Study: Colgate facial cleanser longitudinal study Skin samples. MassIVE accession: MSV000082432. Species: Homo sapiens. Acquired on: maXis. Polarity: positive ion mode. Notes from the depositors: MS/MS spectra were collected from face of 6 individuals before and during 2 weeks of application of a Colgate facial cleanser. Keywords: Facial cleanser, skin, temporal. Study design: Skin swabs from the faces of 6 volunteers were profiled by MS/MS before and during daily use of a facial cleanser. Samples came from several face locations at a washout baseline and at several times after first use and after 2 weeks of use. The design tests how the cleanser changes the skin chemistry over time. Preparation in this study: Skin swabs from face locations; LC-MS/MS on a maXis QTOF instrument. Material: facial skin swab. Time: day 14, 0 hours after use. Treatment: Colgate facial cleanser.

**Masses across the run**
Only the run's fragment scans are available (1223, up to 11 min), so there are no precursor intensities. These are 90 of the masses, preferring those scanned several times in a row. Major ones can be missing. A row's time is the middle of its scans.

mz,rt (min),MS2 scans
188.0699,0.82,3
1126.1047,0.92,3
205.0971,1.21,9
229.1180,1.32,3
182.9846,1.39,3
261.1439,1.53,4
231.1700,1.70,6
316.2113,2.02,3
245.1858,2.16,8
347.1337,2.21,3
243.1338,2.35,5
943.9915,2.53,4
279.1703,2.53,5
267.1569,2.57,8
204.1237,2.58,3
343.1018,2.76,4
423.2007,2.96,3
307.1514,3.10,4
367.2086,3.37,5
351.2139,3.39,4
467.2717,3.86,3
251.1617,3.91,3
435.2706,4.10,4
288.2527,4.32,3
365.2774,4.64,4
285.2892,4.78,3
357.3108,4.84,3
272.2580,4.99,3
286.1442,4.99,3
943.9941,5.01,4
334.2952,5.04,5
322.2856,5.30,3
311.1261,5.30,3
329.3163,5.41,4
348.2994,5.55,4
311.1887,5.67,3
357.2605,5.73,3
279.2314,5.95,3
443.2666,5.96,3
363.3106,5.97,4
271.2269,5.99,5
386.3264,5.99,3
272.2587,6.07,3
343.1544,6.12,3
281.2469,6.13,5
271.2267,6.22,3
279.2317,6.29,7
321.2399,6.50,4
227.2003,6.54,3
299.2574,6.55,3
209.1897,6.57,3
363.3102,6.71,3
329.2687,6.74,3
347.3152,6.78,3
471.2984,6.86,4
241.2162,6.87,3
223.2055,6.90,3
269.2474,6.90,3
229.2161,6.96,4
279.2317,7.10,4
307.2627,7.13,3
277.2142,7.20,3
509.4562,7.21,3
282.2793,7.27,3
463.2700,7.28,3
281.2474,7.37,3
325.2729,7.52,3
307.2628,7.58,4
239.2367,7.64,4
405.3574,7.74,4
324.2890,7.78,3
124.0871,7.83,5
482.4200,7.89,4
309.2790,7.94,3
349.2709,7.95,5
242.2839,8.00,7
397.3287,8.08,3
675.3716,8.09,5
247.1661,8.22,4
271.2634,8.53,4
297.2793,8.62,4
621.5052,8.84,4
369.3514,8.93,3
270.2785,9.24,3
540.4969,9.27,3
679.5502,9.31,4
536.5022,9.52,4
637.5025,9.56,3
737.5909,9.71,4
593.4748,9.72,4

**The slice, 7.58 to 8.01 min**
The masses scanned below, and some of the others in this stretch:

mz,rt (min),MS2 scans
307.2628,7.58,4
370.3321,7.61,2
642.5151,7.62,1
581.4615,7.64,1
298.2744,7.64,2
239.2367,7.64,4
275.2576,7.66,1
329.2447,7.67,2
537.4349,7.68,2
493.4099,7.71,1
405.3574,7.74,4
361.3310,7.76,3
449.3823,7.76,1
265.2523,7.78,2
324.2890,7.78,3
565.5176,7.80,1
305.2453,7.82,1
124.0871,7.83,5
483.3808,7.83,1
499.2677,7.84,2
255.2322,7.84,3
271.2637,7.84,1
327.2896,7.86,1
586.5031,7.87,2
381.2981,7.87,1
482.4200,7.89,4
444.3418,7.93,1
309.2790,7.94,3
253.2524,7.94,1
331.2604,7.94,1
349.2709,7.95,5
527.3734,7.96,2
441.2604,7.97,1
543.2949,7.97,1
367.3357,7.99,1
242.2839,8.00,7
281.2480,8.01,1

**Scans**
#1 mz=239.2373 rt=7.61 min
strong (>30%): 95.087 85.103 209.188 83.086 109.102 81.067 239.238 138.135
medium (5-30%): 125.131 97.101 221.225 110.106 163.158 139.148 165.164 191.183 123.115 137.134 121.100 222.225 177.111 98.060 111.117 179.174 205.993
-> Ion formula C16H31O+; adduct and structure open. A better scan would help confirm this.

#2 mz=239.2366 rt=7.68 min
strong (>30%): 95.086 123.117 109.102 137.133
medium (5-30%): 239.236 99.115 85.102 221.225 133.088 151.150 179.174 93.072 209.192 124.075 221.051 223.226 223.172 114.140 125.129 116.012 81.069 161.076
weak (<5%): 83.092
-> C16H31O+; most likely C16H30O as [M+H]+. No structure assigned.
Fragment ions: 239.236: C16H31O+ (precursor); 221.225: C16H29+ (H2O lost); 137.133: C10H17+; 123.117: C9H15+; 109.102: C8H13+; 95.086: C7H11+; 81.069: C6H9+

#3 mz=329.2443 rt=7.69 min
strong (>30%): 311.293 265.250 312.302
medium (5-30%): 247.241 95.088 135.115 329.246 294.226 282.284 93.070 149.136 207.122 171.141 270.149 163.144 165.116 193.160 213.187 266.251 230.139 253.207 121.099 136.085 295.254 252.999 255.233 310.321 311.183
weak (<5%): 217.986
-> Ion formula C20H34NaO2+; adduct and structure open. This ion alone may not settle the call. Much of the strong signal is not assigned to this ion.

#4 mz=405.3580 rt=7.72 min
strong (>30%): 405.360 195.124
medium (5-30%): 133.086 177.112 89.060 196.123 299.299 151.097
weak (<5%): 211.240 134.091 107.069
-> [M+H]+ of C23H48O5; a weak lead is 2-[2-[2-(2-pentadecoxyethoxy)ethoxy]ethoxy]ethanol, CCCCCCCCCCCCCCCOCCOCCOCCOCCO or something close to it. Likely class: Organooxygen compounds.
Fragment ions: 405.360: C23H49O5+ (precursor); 211.240: C15H31+; 195.124: C8H19O5+; 151.097: C6H15O4+

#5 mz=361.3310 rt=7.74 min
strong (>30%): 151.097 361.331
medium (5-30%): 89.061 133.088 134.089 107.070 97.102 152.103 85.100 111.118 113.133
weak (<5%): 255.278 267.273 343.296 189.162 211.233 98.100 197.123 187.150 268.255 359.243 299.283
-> [M+H]+ of C21H44O4; a weak lead is 2-[2-(2-pentadecoxyethoxy)ethoxy]ethanol, CCCCCCCCCCCCCCCOCCOCCOCCO or something close to it. A better scan would help confirm this.
Fragment ions: 361.331: C21H45O4+ (precursor); 151.097: C6H15O4+; 113.133: C8H17+; 111.118: C8H15+; 107.070: C4H11O3+; 85.100: C6H13+

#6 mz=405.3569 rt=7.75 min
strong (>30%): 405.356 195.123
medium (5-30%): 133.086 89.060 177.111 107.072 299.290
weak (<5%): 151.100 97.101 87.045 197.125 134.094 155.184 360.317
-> [M+H]+ of C23H48O5; a weak lead is 2-[2-[2-(2-pentadecoxyethoxy)ethoxy]ethoxy]ethanol, CCCCCCCCCCCCCCCOCCOCCOCCOCCO or something close to it. Likely class: Organooxygen compounds.
Fragment ions: 405.356: C23H49O5+ (precursor); 195.123: C8H19O5+; 97.101: C7H13+

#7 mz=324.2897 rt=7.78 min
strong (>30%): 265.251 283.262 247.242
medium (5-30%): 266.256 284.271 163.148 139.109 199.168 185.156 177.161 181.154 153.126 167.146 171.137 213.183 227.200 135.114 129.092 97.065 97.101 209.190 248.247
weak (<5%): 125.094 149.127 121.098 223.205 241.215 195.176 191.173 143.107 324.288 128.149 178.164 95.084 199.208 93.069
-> Ion formula probably C20H38NO2+.
Fragment ions: 324.288: C20H38NO2+ (precursor); 283.262: C18H35O2+ (C2H3N lost); 265.251: C18H33O+ (C2H5NO lost); 247.242: C18H31+ (C2H7NO2 lost); 241.215: C15H29O2+ (C5H9N lost); 227.200: C14H27O2+ (C6H11N lost); 223.205: C15H27O+; 209.190: C14H25O+; 199.168: C12H23O2+; 171.137: C10H19O2+; 163.148: C12H19+; 129.092: C7H13O2+; 97.101: C7H13+; 97.065: C6H9O+

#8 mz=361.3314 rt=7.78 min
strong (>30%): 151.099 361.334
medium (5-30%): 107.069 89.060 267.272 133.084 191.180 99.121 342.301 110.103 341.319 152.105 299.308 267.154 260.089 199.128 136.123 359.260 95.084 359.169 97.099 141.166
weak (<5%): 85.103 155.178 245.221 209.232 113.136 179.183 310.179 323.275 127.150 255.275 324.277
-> C21H45O4+; most likely C21H44O4 as [M+H]+. No structure assigned.

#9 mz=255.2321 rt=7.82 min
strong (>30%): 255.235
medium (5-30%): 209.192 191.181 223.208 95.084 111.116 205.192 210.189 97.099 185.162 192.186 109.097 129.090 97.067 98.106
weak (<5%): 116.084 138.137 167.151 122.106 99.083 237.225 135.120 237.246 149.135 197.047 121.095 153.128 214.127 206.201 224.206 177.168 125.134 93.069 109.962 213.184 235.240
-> By mass alone: 153.128 C10H17O+, 111.116 C8H15+.

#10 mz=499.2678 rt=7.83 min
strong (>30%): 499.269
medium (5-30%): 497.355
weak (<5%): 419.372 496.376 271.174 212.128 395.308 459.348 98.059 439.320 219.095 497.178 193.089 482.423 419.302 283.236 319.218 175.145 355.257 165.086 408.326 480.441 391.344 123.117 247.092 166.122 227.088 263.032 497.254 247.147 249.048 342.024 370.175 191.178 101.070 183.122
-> Losses from the precursor: HPO3 to 419.302. By mass alone: 123.117 C9H15+, 101.070 C4H9N2O+.

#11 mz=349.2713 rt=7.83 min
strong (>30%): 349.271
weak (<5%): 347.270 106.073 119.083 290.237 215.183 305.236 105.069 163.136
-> Ion formula probably C22H37O3+. A better scan would help confirm this.

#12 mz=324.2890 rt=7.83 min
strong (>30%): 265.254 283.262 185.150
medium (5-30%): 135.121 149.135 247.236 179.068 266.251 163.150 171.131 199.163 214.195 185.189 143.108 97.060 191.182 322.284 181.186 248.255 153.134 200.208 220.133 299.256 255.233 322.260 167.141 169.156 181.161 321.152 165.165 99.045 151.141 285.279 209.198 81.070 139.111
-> Ion formula C20H38NO2+; adduct and structure open. Much of the strong signal is not assigned to this ion.

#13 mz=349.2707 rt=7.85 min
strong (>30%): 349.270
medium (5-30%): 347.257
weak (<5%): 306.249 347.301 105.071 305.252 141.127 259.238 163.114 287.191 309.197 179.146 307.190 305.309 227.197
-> Ion formula probably C20H38NaO3+. This ion alone may not settle the call.

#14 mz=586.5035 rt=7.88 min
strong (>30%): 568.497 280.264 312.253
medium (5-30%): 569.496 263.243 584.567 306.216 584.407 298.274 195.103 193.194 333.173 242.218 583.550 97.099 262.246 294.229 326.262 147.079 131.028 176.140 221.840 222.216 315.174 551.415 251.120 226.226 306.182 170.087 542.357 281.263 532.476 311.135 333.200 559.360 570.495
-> Ion formula probably C34H68NO6+.

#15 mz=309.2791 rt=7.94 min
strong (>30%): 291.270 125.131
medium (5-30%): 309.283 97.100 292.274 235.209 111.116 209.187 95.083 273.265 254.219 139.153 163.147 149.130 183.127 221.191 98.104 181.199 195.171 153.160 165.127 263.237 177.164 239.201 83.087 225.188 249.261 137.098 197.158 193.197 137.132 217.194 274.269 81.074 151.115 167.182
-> Ion formula C20H37O2+; adduct and structure open.

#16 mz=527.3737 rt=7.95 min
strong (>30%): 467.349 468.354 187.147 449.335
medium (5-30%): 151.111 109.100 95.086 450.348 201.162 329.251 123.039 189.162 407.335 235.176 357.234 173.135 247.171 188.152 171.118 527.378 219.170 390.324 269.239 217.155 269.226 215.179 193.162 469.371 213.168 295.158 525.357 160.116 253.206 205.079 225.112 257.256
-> Ion formula probably C33H51O5+. A better scan would help confirm this.
Fragment ions: 527.378: C33H51O5+ (precursor); 467.349: C31H47O3+ (C2H4O2 lost); 269.226: C20H29+; 247.171: C16H23O2+; 225.112: C12H17O4+; 215.179: C16H23+; 201.162: C15H21+; 187.147: C14H19+; 151.111: C10H15O+; 109.100: C8H13+; 95.086: C7H11+
Possible structures for C33H50O5 [M+H]+ (probability): COC(=O)C12CCC3(C)C(=CCC4C5(C)CCC(=O)C(C)(C)C5CCC43C)C1CC(C)(C)C(OC(C)=O)C2 (16%); not listed (84%)

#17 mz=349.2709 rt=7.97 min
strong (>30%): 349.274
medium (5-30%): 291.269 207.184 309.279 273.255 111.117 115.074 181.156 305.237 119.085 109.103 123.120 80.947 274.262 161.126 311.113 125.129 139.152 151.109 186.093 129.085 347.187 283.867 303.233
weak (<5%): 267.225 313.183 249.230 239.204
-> Ion formula probably C22H37O3+. A better scan would help confirm this.

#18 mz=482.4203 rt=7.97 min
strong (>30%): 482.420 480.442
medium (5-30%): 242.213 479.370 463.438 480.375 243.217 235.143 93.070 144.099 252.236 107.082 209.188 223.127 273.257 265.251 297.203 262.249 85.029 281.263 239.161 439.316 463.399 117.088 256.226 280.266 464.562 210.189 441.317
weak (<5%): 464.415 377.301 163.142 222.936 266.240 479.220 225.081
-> By mass alone: 93.070 C7H9+, 85.029 C4H5O2+.

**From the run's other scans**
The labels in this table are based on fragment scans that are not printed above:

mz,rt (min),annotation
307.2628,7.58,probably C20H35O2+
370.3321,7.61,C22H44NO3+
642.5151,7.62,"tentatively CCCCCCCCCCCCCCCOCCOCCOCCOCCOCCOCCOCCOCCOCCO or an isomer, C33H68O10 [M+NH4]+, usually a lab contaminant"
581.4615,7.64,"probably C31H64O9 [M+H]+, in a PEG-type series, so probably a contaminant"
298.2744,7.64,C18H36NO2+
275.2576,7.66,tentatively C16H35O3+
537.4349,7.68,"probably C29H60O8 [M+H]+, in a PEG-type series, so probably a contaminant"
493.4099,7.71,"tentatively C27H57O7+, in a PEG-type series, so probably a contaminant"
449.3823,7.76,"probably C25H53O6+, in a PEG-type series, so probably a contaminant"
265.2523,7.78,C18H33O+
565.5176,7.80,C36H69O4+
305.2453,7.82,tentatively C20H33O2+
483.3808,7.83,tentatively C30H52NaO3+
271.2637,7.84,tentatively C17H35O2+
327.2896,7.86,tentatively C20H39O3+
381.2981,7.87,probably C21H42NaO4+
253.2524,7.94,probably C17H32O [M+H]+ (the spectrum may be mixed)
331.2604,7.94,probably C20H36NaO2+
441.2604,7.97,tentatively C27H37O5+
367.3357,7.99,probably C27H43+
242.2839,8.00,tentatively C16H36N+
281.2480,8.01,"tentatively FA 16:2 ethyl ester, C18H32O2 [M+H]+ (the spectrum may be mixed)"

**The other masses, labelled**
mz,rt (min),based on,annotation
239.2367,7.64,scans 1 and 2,probably C16H30O [M+H]+
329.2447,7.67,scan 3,probably C20H34NaO2+ (the spectrum may be mixed)
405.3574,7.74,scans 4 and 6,"tentatively 2-[2-[2-(2-pentadecoxyethoxy)ethoxy]ethoxy]ethanol or an isomer, C23H48O5 [M+H]+, usually a lab contaminant"
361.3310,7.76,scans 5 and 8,"tentatively 2-[2-(2-pentadecoxyethoxy)ethoxy]ethanol or an isomer, C21H44O4 [M+H]+, usually a lab contaminant"
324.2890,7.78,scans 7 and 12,tentatively C20H38NO2+
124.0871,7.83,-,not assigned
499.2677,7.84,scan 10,not assigned
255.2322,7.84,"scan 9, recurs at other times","not assigned (perhaps background, or a peak's tail)"
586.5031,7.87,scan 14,tentatively C34H68NO6+
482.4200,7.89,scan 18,not assigned
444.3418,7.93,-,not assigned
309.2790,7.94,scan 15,probably C20H37O2+
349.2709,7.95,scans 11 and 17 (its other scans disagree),tentatively C22H37O3+
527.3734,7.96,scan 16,tentatively C33H51O5+
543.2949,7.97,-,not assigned